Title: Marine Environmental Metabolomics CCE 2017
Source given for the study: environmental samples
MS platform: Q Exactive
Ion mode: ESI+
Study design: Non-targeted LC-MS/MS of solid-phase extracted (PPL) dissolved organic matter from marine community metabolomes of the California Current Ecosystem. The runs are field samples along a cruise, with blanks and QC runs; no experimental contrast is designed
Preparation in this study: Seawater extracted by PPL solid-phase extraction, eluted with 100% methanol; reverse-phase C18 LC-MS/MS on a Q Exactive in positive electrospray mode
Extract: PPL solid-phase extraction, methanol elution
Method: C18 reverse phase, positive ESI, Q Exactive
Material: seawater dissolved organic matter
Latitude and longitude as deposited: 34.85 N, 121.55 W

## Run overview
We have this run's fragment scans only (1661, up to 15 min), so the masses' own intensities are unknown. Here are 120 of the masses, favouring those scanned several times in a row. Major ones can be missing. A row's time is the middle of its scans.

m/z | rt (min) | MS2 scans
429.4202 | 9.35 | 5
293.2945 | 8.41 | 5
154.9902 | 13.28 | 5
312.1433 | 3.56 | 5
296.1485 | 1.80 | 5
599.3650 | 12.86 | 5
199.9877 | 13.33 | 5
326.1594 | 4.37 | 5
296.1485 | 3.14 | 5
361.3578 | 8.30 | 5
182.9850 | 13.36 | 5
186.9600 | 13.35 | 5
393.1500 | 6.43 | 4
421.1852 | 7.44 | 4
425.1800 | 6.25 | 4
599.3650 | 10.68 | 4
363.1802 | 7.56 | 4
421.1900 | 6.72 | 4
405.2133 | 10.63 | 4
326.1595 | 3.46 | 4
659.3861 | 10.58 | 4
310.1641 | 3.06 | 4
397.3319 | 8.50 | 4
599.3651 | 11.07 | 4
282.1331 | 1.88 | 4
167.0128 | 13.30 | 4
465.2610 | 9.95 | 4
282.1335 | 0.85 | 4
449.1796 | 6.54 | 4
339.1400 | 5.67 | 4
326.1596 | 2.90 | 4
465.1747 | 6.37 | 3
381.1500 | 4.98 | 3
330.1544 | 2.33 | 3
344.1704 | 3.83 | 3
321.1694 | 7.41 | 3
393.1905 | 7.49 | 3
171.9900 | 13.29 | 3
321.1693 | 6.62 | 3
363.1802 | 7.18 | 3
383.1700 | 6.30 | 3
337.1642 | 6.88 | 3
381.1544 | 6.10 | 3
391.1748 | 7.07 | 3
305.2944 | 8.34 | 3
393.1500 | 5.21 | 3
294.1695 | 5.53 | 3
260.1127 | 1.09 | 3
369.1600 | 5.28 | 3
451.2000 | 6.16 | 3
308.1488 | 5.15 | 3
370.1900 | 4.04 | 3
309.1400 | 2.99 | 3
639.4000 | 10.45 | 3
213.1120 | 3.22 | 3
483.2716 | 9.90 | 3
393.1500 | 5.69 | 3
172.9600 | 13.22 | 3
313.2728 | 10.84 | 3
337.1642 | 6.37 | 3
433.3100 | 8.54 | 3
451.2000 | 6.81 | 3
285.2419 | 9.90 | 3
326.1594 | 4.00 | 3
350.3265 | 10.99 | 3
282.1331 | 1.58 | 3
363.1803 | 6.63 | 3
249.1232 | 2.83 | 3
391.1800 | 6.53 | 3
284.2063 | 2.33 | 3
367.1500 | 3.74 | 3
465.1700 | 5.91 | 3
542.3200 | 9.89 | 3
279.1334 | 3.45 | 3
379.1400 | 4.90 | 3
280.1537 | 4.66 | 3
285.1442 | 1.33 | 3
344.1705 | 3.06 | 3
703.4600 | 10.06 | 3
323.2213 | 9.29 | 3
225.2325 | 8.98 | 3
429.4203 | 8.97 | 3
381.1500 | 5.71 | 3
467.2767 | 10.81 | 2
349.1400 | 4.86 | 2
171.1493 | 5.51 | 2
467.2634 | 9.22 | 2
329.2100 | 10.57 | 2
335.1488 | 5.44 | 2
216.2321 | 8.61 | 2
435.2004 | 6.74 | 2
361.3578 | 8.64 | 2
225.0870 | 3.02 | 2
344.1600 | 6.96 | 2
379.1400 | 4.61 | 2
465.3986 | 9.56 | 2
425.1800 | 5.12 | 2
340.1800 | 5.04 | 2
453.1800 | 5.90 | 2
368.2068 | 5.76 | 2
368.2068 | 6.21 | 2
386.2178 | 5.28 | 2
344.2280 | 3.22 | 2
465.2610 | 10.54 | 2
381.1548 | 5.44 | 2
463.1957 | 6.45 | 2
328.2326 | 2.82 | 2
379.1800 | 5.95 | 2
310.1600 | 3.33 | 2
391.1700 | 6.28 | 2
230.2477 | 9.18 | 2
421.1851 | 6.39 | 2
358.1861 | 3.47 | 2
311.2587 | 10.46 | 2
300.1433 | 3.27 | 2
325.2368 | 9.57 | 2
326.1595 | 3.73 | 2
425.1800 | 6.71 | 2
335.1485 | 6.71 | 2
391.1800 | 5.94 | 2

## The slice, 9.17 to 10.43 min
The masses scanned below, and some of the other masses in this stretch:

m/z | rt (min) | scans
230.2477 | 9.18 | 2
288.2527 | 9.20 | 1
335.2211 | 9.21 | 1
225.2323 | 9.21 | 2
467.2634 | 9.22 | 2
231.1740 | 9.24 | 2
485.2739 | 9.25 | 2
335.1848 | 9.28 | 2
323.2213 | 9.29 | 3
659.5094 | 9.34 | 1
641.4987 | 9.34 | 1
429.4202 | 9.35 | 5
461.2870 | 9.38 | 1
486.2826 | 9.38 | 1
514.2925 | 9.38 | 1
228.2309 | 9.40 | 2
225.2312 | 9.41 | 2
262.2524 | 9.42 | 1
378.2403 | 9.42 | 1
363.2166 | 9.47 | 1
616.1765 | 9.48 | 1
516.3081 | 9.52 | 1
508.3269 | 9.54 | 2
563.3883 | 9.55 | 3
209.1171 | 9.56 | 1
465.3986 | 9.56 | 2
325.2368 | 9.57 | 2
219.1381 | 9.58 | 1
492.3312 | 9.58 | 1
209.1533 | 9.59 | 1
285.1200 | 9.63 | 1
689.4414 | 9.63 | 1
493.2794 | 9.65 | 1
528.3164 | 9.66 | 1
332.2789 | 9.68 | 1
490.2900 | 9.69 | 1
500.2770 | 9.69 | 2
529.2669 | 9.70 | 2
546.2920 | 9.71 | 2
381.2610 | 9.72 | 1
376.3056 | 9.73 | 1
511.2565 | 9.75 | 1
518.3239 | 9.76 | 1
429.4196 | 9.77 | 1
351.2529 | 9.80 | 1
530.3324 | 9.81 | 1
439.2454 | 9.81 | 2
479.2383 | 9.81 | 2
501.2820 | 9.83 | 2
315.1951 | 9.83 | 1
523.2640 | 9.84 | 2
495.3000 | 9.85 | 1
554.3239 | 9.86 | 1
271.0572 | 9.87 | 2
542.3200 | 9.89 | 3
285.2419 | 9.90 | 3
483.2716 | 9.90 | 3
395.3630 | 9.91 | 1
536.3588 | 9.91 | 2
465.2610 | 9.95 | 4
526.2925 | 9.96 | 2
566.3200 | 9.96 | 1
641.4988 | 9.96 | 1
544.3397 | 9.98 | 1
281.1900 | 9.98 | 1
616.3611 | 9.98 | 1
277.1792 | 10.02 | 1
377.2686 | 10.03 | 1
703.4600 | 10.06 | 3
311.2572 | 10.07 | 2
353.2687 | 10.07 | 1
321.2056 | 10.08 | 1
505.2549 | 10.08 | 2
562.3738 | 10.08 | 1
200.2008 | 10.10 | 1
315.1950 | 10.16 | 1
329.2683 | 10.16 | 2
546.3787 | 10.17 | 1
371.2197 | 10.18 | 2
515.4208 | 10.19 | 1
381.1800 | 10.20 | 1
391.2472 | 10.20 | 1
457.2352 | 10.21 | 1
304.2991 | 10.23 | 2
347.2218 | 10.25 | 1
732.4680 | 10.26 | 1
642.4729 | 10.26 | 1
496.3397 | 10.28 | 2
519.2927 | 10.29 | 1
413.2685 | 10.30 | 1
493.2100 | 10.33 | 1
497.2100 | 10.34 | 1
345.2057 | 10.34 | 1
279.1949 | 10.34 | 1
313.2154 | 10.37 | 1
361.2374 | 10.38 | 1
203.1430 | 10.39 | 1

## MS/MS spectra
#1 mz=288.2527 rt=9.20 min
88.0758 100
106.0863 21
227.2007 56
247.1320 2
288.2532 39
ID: [M+H]+ of C16H33NO3; a weak lead is Lauryl diethanolamide, CCCCCCCCCCCC(=O)N(CCO)CCO or something close to it.
Peak assignments: 88.0758 C4H10NO+; 106.0863 C4H12NO2+ (loss of C12H22O); 227.2007 C14H27O2+ (loss of C2H7NO); 288.2532 C16H34NO3+ (precursor)

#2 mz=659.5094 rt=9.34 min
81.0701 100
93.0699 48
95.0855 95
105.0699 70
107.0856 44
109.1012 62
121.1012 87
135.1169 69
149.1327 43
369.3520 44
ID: Tentative composition C37H71O9+. This ion alone may not settle the call.
Peak assignments: 81.0701 C6H9+; 93.0699 C7H9+; 95.0855 C7H11+; 105.0699 C8H9+; 107.0856 C8H11+; 109.1012 C8H13+; 121.1012 C9H13+; 135.1169 C10H15+; 149.1327 C11H17+

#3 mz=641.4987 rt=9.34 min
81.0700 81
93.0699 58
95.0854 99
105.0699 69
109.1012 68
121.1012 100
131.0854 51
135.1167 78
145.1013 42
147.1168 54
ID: C37H69O8+; most likely C37H68O8 as [M+H]+. No structure assigned.
Peak assignments: 81.0700 C6H9+; 93.0699 C7H9+; 95.0854 C7H11+; 105.0699 C8H9+; 109.1012 C8H13+; 121.1012 C9H13+; 131.0854 C10H11+; 135.1167 C10H15+; 147.1168 C11H15+

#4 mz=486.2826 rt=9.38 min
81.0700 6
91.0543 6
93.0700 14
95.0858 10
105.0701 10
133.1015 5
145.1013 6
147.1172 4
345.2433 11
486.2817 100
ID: C26H41NNaO6+; most likely C26H41NO6 as [M+Na]+. No structure assigned. This ion alone may not settle the call.
Peak assignments: 81.0700 C6H9+; 91.0543 C7H7+; 93.0700 C7H9+; 95.0858 C7H11+; 105.0701 C8H9+; 133.1015 C10H13+; 147.1172 C11H15+; 345.2433 C22H33O3+ (loss of C4H8NNaO3); 486.2817 C26H41NNaO6+ (precursor)

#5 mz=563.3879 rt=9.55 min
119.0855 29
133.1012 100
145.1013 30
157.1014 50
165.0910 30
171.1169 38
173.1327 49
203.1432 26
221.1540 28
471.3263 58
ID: C40H51O2+; most likely C40H50O2 as [M+H]+. No structure assigned. Likely class: Prenol lipids.
Peak assignments: 119.0855 C9H11+; 133.1012 C10H13+; 165.0910 C10H13O2+; 171.1169 C13H15+; 173.1327 C13H17+; 203.1432 C14H19O+; 221.1540 C14H21O2+; 471.3263 C33H43O2+ (loss of C7H8)

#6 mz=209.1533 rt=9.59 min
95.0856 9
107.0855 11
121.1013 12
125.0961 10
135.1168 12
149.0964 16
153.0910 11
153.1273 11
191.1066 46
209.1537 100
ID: Ion formula C13H21O2+; adduct and structure open.
Peak assignments: 95.0856 C7H11+ (loss of C6H10O2); 107.0855 C8H11+ (loss of C5H10O2); 121.1013 C9H13+ (loss of C4H8O2); 125.0961 C8H13O+ (loss of C5H8O); 135.1168 C10H15+ (loss of C3H6O2); 149.0964 C10H13O+ (loss of C3H8O); 153.0910 C9H13O2+ (loss of C4H8); 153.1273 C10H17O+ (loss of C3H4O); 209.1537 C13H21O2+ (precursor)

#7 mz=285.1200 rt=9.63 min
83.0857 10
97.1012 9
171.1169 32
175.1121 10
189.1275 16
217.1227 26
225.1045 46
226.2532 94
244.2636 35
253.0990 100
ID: By mass alone: 97.1012 C7H13+, 83.0857 C6H11+. No formula scored well. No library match.

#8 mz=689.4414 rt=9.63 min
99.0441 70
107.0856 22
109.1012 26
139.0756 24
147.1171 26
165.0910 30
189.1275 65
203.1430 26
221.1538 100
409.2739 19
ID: Candidate ion formulas, none certain: C43H61O7+, score 0.76. Top candidate: [M+H]+ of C43H60O7. Under C43H61O7+: fragments: 409.2739 C27H37O3+, 221.1538 C14H21O2+, 203.1430 C14H19O+, 189.1275 C13H17O+, 165.0910 C10H13O2+, 147.1171 C11H15+, 139.0756 C8H11O2+, 109.1012 C8H13+, 107.0856 C8H11+, 99.0441 C5H7O2+. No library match.

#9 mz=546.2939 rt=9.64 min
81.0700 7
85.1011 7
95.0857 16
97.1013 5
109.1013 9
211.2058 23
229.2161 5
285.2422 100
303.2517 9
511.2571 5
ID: A weak lead: SQMG 14:0, C23H44O11S, [M+NH4]+.
Peak assignments: 81.0700 C6H9+; 85.1011 C6H13+; 95.0857 C7H11+; 97.1013 C7H13+; 109.1013 C8H13+; 211.2058 C14H27O+; 229.2161 C14H29O2+; 285.2422 C17H33O3+; 511.2571 C23H43O10S+ (loss of H2O + NH3)

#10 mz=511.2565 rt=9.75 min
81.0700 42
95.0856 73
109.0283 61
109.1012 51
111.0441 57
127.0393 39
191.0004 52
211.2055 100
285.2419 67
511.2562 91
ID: Comes out with scan 9, and together they fit one molecule, C23H44O11S, as [M+NH4]+ there and [M+H-H2O]+ here. That would make the ion C23H43O10S+.
Peak assignments: 81.0700 C6H9+; 95.0856 C7H11+; 109.0283 C6H5O2+; 109.1012 C8H13+; 111.0441 C6H7O2+; 127.0393 C6H7O3+; 191.0004 C6H7O5S+; 211.2055 C14H27O+; 285.2419 C17H33O3+; 511.2562 C23H43O10S+ (precursor)

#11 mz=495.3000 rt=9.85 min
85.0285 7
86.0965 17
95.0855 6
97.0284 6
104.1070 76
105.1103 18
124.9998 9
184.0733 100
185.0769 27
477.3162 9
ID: By mass alone: 104.1070 C5H14NO+, 97.0284 C5H5O2+, 95.0855 C7H11+, 86.0965 C5H12N+, 85.0285 C4H5O2+. No formula scored well. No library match.

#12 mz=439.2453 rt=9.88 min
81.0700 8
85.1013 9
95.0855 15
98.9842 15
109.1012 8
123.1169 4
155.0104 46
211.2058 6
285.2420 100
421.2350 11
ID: Ion formula C20H40O8P+; adduct and structure open.
Peak assignments: 81.0700 C6H9+; 85.1013 C6H13+; 95.0855 C7H11+; 98.9842 H4O4P+; 109.1012 C8H13+; 123.1169 C9H15+; 155.0104 C3H8O5P+; 211.2058 C14H27O+; 285.2420 C17H33O3+ (loss of C3H7O5P); 421.2350 C20H38O7P+ (loss of H2O)

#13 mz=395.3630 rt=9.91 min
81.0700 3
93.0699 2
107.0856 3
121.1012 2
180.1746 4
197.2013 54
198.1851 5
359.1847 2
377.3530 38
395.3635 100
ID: Tentative composition C24H47N2O2+.
Peak assignments: 81.0700 C6H9+; 93.0699 C7H9+; 107.0856 C8H11+; 121.1012 C9H13+; 180.1746 C12H22N+; 197.2013 C12H25N2+ (loss of C12H22O2); 198.1851 C12H24NO+ (loss of C12H23NO); 377.3530 C24H45N2O+ (loss of H2O); 395.3635 C24H47N2O2+ (precursor)

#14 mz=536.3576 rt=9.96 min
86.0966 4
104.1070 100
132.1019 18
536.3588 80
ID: The ion is best explained as C30H50NO7+.
Peak assignments: 104.1070 C5H14NO+; 132.1019 C6H14NO2+; 536.3588 C30H50NO7+ (precursor)

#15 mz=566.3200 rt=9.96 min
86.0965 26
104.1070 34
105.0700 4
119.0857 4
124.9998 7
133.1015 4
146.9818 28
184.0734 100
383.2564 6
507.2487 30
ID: Ion formula C28H50NNaO7P+; adduct and structure open. Likely class: Glycerophospholipids.
Peak assignments: 86.0965 C5H12N+; 104.1070 C5H14NO+; 133.1015 C10H13+; 146.9818 C2H5NaO4P+; 507.2487 C25H41NaO7P+ (loss of C3H9N)

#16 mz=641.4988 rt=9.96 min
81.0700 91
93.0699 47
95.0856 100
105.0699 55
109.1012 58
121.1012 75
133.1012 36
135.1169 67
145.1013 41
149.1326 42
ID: C37H69O8+; most likely C37H68O8 as [M+H]+. No structure assigned.
Peak assignments: 81.0700 C6H9+; 93.0699 C7H9+; 95.0856 C7H11+; 105.0699 C8H9+; 109.1012 C8H13+; 121.1012 C9H13+; 133.1012 C10H13+; 135.1169 C10H15+; 149.1326 C11H17+

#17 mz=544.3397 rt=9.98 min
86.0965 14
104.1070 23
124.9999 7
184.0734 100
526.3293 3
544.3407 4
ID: [M+H]+ of LPC 20:4, C28H50NO7P (rule-based lipid annotation).
Peak assignments: 86.0965 C5H12N+; 104.1070 C5H14NO+; 124.9999 C2H6O4P+; 184.0734 C5H15NO4P+; 544.3407 C28H51NO7P+ (precursor)

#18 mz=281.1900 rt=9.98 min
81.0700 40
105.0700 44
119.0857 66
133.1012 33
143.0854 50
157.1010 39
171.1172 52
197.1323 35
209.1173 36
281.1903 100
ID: Ion formula C20H25O+; adduct and structure open.
Peak assignments: 81.0700 C6H9+; 105.0700 C8H9+ (loss of C12H16O); 119.0857 C9H11+ (loss of C11H14O); 133.1012 C10H13+ (loss of C10H12O); 143.0854 C11H11+ (loss of C9H14O); 171.1172 C13H15+ (loss of C7H10O); 197.1323 C15H17+ (loss of C5H8O); 281.1903 C20H25O+ (precursor)

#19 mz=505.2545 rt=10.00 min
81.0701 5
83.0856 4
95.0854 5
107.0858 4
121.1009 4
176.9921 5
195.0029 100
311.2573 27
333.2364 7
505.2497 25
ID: C22H43NaO9P+; most likely C22H43O9P as [M+Na]+. No structure assigned. Likely class: Glycerophospholipids.
Peak assignments: 81.0701 C6H9+; 83.0856 C6H11+; 95.0854 C7H11+; 176.9921 C3H7NaO5P+; 195.0029 C3H9NaO6P+; 311.2573 C19H35O3+ (loss of C3H8NaO6P); 505.2497 C22H43NaO9P+ (precursor)

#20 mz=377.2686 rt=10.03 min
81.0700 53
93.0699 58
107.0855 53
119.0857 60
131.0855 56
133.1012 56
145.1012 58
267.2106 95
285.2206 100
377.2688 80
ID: Ion formula C23H37O4+; adduct and structure open.
Peak assignments: 81.0700 C6H9+; 93.0699 C7H9+; 107.0855 C8H11+; 119.0857 C9H11+; 131.0855 C10H11+; 133.1012 C10H13+; 267.2106 C20H27+; 285.2206 C20H29O+ (loss of C3H8O3); 377.2688 C23H37O4+ (precursor)

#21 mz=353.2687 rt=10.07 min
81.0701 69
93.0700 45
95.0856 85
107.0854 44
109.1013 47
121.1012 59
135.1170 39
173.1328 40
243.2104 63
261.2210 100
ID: A weak lead: MG 18:3, C21H36O4, [M+H]+.
Peak assignments: 81.0701 C6H9+; 93.0700 C7H9+; 95.0856 C7H11+; 107.0854 C8H11+; 109.1013 C8H13+; 121.1012 C9H13+; 135.1170 C10H15+; 173.1328 C13H17+; 243.2104 C18H27+; 261.2210 C18H29O+ (loss of C3H8O3)

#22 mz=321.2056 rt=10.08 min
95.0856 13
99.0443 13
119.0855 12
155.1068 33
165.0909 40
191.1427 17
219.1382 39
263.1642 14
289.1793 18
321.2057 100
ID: C19H29O4+; most likely C19H28O4 as [M+H]+. No structure assigned.
Peak assignments: 95.0856 C7H11+; 99.0443 C5H7O2+; 119.0855 C9H11+; 155.1068 C9H15O2+ (loss of C10H14O2); 165.0909 C10H13O2+ (loss of C9H16O2); 191.1427 C13H19O+ (loss of C6H10O3); 219.1382 C14H19O2+ (loss of C5H10O2); 263.1642 C16H23O3+ (loss of C3H6O); 289.1793 C18H25O3+ (loss of CH4O); 321.2057 C19H29O4+ (precursor)

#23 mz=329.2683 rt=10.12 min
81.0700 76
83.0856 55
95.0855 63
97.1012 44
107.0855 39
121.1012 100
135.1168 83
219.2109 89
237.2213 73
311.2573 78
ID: Ion formula C19H37O4+; adduct and structure open. Likely class: Glycerolipids.
Peak assignments: 81.0700 C6H9+; 83.0856 C6H11+; 95.0855 C7H11+; 97.1012 C7H13+; 107.0855 C8H11+; 121.1012 C9H13+; 135.1168 C10H15+; 219.2109 C16H27+; 237.2213 C16H29O+ (loss of C3H8O3); 311.2573 C19H35O3+ (loss of H2O)

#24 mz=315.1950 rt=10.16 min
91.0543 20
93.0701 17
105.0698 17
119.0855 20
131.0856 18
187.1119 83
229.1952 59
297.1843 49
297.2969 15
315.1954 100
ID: Ion formula C20H27O3+; adduct and structure open.
Peak assignments: 91.0543 C7H7+; 93.0701 C7H9+; 105.0698 C8H9+; 119.0855 C9H11+ (loss of C11H16O3); 131.0856 C10H11+ (loss of C10H16O3); 187.1119 C13H15O+ (loss of C7H12O2); 229.1952 C17H25+ (loss of C3H2O3); 297.1843 C20H25O2+ (loss of H2O); 315.1954 C20H27O3+ (precursor)

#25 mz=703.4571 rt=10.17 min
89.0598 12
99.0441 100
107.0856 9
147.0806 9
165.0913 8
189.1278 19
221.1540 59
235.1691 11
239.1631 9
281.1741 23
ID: Candidate ion formulas, none certain: C44H63O7+, score 0.73. Top candidate: [M+H]+ of C44H62O7. Under C44H63O7+: fragment formulas: 281.1741 C16H25O4+, 235.1691 C15H23O2+, 221.1540 C14H21O2+, 189.1278 C13H17O+, 165.0913 C10H13O2+, 147.0806 C10H11O+, 107.0856 C8H11+, 99.0441 C5H7O2+. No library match.

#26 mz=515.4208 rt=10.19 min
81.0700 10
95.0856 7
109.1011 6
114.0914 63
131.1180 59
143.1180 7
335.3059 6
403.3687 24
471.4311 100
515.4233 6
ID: C32H55N2O3+; most likely C32H54N2O3 as [M+H]+. No structure assigned. Likely class: Prenol lipids.
Peak assignments: 81.0700 C6H9+; 95.0856 C7H11+; 109.1011 C8H13+; 114.0914 C6H12NO+; 131.1180 C6H15N2O+; 143.1180 C7H15N2O+; 335.3059 C21H39N2O+ (loss of C11H16O2); 403.3687 C26H47N2O+ (loss of C6H8O2); 471.4311 C31H55N2O+ (loss of CO2); 515.4233 C32H55N2O3+ (precursor)

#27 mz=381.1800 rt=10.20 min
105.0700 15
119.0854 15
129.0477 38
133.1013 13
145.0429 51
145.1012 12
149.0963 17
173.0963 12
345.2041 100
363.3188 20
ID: C19H31ClNaO4+; most likely C19H31ClO4 as [M+Na]+. No structure assigned.
Peak assignments: 105.0700 C8H9+; 119.0854 C9H11+; 133.1013 C10H13+; 149.0963 C10H13O+; 173.0963 C12H13O+; 345.2041 C19H30NaO4+ (loss of HCl)

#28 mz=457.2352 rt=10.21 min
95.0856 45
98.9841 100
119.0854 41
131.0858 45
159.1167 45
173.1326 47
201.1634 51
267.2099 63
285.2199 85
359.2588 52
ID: A weak lead: LPA 20:5, C23H37O7P, [M+H]+.
Peak assignments: 95.0856 C7H11+; 98.9841 H4O4P+; 119.0854 C9H11+; 131.0858 C10H11+; 159.1167 C12H15+; 173.1326 C13H17+; 201.1634 C15H21+; 267.2099 C20H27+; 359.2588 C23H35O3+ (loss of H3PO4)

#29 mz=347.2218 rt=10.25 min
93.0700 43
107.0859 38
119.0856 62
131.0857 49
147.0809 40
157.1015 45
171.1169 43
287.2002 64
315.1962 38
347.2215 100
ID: Ion formula C21H31O4+; adduct and structure open.
Peak assignments: 93.0700 C7H9+; 107.0859 C8H11+; 119.0856 C9H11+; 131.0857 C10H11+; 147.0809 C10H11O+; 171.1169 C13H15+ (loss of C8H16O4); 287.2002 C19H27O2+ (loss of C2H4O2); 315.1962 C20H27O3+ (loss of CH4O); 347.2215 C21H31O4+ (precursor)

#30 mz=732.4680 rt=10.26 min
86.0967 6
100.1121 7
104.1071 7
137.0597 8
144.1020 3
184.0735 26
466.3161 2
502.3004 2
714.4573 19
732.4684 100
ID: Formula C41H65NO10 ([M+H]+), rings plus double bonds: 10. No structure assigned.
Peak assignments: 86.0967 C5H12N+; 100.1121 C6H14N+; 104.1071 C5H14NO+; 137.0597 C8H9O2+; 144.1020 C7H14NO2+; 466.3161 C26H44NO6+; 502.3004 C25H44NO9+; 714.4573 C41H64NO9+ (loss of H2O); 732.4684 C41H66NO10+ (precursor)

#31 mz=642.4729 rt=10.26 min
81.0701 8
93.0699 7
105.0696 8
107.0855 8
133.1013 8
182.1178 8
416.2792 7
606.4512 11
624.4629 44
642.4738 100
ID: Ion formula C39H64NO6+; adduct and structure open.
Peak assignments: 81.0701 C6H9+; 93.0699 C7H9+; 105.0696 C8H9+; 107.0855 C8H11+; 133.1013 C10H13+; 182.1178 C10H16NO2+; 416.2792 C25H38NO4+; 606.4512 C39H60NO4+ (loss of 2 H2O); 624.4629 C39H62NO5+ (loss of H2O); 642.4738 C39H64NO6+ (precursor)

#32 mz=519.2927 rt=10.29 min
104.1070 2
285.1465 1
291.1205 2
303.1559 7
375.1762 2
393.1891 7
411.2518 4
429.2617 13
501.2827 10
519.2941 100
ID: C27H44NaO8+; most likely C27H44O8 as [M+Na]+. No structure assigned.
Peak assignments: 285.1465 C16H22NaO3+; 291.1205 C14H20NaO5+; 303.1559 C16H24NaO4+; 393.1891 C19H30NaO7+ (loss of C8H14O); 429.2617 C24H38NaO5+ (loss of C3H6O3); 501.2827 C27H42NaO7+ (loss of H2O); 519.2941 C27H44NaO8+ (precursor)

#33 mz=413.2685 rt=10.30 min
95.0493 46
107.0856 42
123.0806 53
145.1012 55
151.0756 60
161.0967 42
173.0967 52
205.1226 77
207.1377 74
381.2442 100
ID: Ion formula C26H37O4+; adduct and structure open.
Peak assignments: 95.0493 C6H7O+; 107.0856 C8H11+; 123.0806 C8H11O+; 151.0756 C9H11O2+; 161.0967 C11H13O+; 173.0967 C12H13O+; 205.1226 C13H17O2+; 207.1377 C13H19O2+

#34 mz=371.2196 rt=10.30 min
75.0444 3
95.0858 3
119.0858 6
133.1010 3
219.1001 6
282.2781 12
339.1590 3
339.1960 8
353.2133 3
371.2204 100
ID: Tentative composition C21H32NaO4+.
Peak assignments: 75.0444 C3H7O2+; 95.0858 C7H11+; 119.0858 C9H11+; 133.1010 C10H13+; 219.1001 C11H16NaO3+ (loss of C10H16O); 371.2204 C21H32NaO4+ (precursor)

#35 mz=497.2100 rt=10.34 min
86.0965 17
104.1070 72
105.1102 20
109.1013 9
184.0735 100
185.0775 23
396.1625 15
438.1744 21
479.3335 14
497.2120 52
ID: By mass alone: 109.1013 C8H13+, 104.1070 C5H14NO+, 86.0965 C5H12N+. No formula scored well. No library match.

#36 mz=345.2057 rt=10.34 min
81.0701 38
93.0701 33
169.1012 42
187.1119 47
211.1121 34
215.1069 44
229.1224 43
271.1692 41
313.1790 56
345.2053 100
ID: Ion formula C21H29O4+; adduct and structure open.
Peak assignments: 81.0701 C6H9+; 93.0701 C7H9+; 169.1012 C13H13+ (loss of C8H16O4); 187.1119 C13H15O+ (loss of C8H14O3); 211.1121 C15H15O+ (loss of C6H14O3); 215.1069 C14H15O2+ (loss of C7H14O2); 229.1224 C15H17O2+ (loss of C6H12O2); 271.1692 C18H23O2+ (loss of C3H6O2); 313.1790 C20H25O3+ (loss of CH4O); 345.2053 C21H29O4+ (precursor)

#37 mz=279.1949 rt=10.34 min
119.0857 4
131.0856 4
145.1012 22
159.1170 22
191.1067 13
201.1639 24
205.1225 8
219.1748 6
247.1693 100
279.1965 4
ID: Ion formula C17H27O3+; adduct and structure open.
Peak assignments: 131.0856 C10H11+ (loss of C7H16O3); 159.1170 C12H15+ (loss of C5H12O3); 191.1067 C12H15O2+ (loss of C5H12O); 201.1639 C15H21+ (loss of C2H6O3); 205.1225 C13H17O2+ (loss of C4H10O); 219.1748 C15H23O+ (loss of C2H4O2); 247.1693 C16H23O2+ (loss of CH4O); 279.1965 C17H27O3+ (precursor)

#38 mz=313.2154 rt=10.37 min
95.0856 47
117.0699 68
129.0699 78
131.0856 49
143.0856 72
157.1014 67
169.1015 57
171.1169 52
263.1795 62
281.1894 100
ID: Ion formula C21H29O2+; adduct and structure open.
Peak assignments: 95.0856 C7H11+; 117.0699 C9H9+ (loss of C12H20O2); 129.0699 C10H9+ (loss of C11H20O2); 131.0856 C10H11+ (loss of C11H18O2); 143.0856 C11H11+ (loss of C10H18O2); 169.1015 C13H13+ (loss of C8H16O2); 171.1169 C13H15+ (loss of C8H14O2); 263.1795 C20H23+; 281.1894 C20H25O+ (loss of CH4O)

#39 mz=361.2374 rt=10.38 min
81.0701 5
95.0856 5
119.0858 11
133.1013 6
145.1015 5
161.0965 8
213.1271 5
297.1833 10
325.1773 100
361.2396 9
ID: Tentative composition C22H33O4+. Some main peaks are unassigned, so the spectrum may be mixed.

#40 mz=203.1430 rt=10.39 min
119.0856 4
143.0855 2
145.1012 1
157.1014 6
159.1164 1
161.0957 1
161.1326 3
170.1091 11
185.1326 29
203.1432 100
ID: Ion formula C14H19O+; adduct and structure open.
Peak assignments: 119.0856 C9H11+ (loss of C5H8O); 143.0855 C11H11+ (loss of C3H8O); 159.1164 C12H15+ (loss of C2H4O); 161.1326 C12H17+ (loss of C2H2O); 170.1091 C13H14+•; 185.1326 C14H17+ (loss of H2O); 203.1432 C14H19O+ (precursor)

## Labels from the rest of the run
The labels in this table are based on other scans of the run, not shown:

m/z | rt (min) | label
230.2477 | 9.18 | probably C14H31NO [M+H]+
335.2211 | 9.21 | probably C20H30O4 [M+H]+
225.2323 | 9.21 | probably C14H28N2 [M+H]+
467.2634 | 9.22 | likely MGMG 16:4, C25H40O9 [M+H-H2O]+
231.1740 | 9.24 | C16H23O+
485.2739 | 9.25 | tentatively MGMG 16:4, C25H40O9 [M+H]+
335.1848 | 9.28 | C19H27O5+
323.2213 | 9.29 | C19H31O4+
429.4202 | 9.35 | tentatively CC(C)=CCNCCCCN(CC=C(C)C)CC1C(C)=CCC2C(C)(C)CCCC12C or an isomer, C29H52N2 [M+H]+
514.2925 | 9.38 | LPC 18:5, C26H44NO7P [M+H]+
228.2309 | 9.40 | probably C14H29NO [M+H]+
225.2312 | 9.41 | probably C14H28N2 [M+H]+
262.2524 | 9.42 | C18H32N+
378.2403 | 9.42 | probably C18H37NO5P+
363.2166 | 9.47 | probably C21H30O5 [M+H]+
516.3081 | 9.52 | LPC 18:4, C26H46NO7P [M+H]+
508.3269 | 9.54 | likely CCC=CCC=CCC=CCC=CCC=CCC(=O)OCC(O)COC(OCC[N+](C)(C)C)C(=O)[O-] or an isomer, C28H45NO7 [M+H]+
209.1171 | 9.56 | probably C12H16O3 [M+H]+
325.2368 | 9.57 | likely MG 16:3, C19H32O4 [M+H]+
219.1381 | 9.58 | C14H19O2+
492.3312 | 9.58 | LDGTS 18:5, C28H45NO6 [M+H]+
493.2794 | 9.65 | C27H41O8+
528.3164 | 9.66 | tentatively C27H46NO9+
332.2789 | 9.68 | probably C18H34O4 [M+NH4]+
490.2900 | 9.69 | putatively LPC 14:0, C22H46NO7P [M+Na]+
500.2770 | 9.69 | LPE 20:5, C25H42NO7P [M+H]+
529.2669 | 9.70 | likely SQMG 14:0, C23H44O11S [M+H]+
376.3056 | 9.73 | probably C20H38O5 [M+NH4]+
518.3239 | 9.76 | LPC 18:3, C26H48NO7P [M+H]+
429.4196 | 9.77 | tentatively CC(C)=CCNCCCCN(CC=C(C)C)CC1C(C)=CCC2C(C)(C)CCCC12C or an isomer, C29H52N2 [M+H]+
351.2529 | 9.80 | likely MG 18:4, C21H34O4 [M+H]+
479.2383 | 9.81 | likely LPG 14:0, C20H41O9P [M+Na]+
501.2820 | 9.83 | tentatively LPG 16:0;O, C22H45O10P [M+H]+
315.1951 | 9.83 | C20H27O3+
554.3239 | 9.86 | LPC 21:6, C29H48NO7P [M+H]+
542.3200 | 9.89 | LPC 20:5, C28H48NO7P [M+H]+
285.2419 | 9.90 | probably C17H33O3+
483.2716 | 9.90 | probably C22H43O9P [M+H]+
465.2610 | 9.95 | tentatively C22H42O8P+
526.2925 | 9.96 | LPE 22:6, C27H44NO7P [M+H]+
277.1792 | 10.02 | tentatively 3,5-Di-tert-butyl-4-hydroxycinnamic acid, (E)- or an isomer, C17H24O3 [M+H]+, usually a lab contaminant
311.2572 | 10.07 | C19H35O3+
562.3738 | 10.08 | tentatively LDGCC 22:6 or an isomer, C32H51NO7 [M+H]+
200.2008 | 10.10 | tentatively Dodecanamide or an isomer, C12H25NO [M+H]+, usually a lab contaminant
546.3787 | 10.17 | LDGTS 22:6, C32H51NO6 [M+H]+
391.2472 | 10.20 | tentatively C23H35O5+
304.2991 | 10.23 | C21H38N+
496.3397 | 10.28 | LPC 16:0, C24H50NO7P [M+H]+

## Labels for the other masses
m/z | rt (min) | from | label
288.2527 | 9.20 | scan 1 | tentatively Lauryl diethanolamide or an isomer, C16H33NO3 [M+H]+, usually a lab contaminant
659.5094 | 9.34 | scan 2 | tentatively C37H71O9+
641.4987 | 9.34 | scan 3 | probably C37H68O8 [M+H]+
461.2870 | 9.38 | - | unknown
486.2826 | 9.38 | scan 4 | probably C26H41NO6 [M+Na]+
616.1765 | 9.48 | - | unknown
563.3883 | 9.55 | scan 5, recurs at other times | probably C40H50O2 [M+H]+ (perhaps background, or a peak's tail)
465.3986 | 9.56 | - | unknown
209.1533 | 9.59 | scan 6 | C13H21O2+
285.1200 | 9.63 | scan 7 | unknown
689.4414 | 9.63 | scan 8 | unknown
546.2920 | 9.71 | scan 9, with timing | probably [M+NH4]+ of the molecule that gives 529.2669 (likely SQMG 14:0)
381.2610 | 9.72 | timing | probably [M+Na]+ of the molecule that gives 376.3056 (C20H38O5)
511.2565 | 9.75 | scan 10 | tentatively C23H43O10S+
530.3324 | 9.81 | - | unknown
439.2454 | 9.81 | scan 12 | C20H40O8P+
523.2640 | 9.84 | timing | probably [M+Na]+ of the molecule that gives 501.2820 (tentatively LPG 16:0;O)
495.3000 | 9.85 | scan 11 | unknown
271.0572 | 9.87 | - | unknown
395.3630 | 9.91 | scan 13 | tentatively C24H47N2O2+
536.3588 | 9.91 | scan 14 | C30H50NO7+
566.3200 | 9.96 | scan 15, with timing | probably [M+Na]+ of the molecule that gives 544.3397 (LPC 20:4)
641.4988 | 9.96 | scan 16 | probably C37H68O8 [M+H]+
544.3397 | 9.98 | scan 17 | LPC 20:4, C28H50NO7P [M+H]+
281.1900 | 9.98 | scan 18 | C20H25O+
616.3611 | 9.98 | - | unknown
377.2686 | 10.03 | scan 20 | C23H37O4+
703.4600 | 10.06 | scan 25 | unknown
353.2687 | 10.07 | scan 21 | tentatively MG 18:3, C21H36O4 [M+H]+
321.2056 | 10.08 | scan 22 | probably C19H28O4 [M+H]+
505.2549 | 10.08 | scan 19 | probably C22H43O9P [M+Na]+
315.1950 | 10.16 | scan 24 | C20H27O3+
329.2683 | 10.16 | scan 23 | C19H37O4+
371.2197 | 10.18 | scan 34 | tentatively C21H32NaO4+
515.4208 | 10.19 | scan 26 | probably C32H54N2O3 [M+H]+
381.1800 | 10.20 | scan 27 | probably C19H31ClO4 [M+Na]+
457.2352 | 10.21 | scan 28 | tentatively LPA 20:5, C23H37O7P [M+H]+
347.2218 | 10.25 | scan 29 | C21H31O4+
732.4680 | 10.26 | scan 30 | probably C41H65NO10 [M+H]+
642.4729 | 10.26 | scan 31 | C39H64NO6+
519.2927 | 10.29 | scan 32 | probably C27H44O8 [M+Na]+
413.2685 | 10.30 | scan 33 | C26H37O4+
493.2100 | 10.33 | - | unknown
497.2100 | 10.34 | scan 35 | unknown
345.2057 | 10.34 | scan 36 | C21H29O4+
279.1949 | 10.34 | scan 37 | C17H27O3+
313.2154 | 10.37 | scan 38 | C21H29O2+
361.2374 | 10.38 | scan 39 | tentatively C22H33O4+ (the spectrum may be mixed)
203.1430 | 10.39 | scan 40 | C14H19O+

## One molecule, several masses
- At 9.70 min, 2 masses probably come from one molecule, likely SQMG 14:0 (C23H44O11S): 529.2669 [M+H]+ and 546.2920 [M+NH4]+.
- At 9.73 min, 2 masses probably come from one molecule, C20H38O5: 376.3056 [M+NH4]+ and 381.2610 [M+Na]+.
- At 9.83 min, 2 masses probably come from one molecule, tentatively LPG 16:0;O (C22H45O10P): 501.2820 [M+H]+ and 523.2640 [M+Na]+.
- At 9.98 min, 2 masses probably come from one molecule, LPC 20:4 (C28H50NO7P): 544.3397 [M+H]+ and 566.3200 [M+Na]+.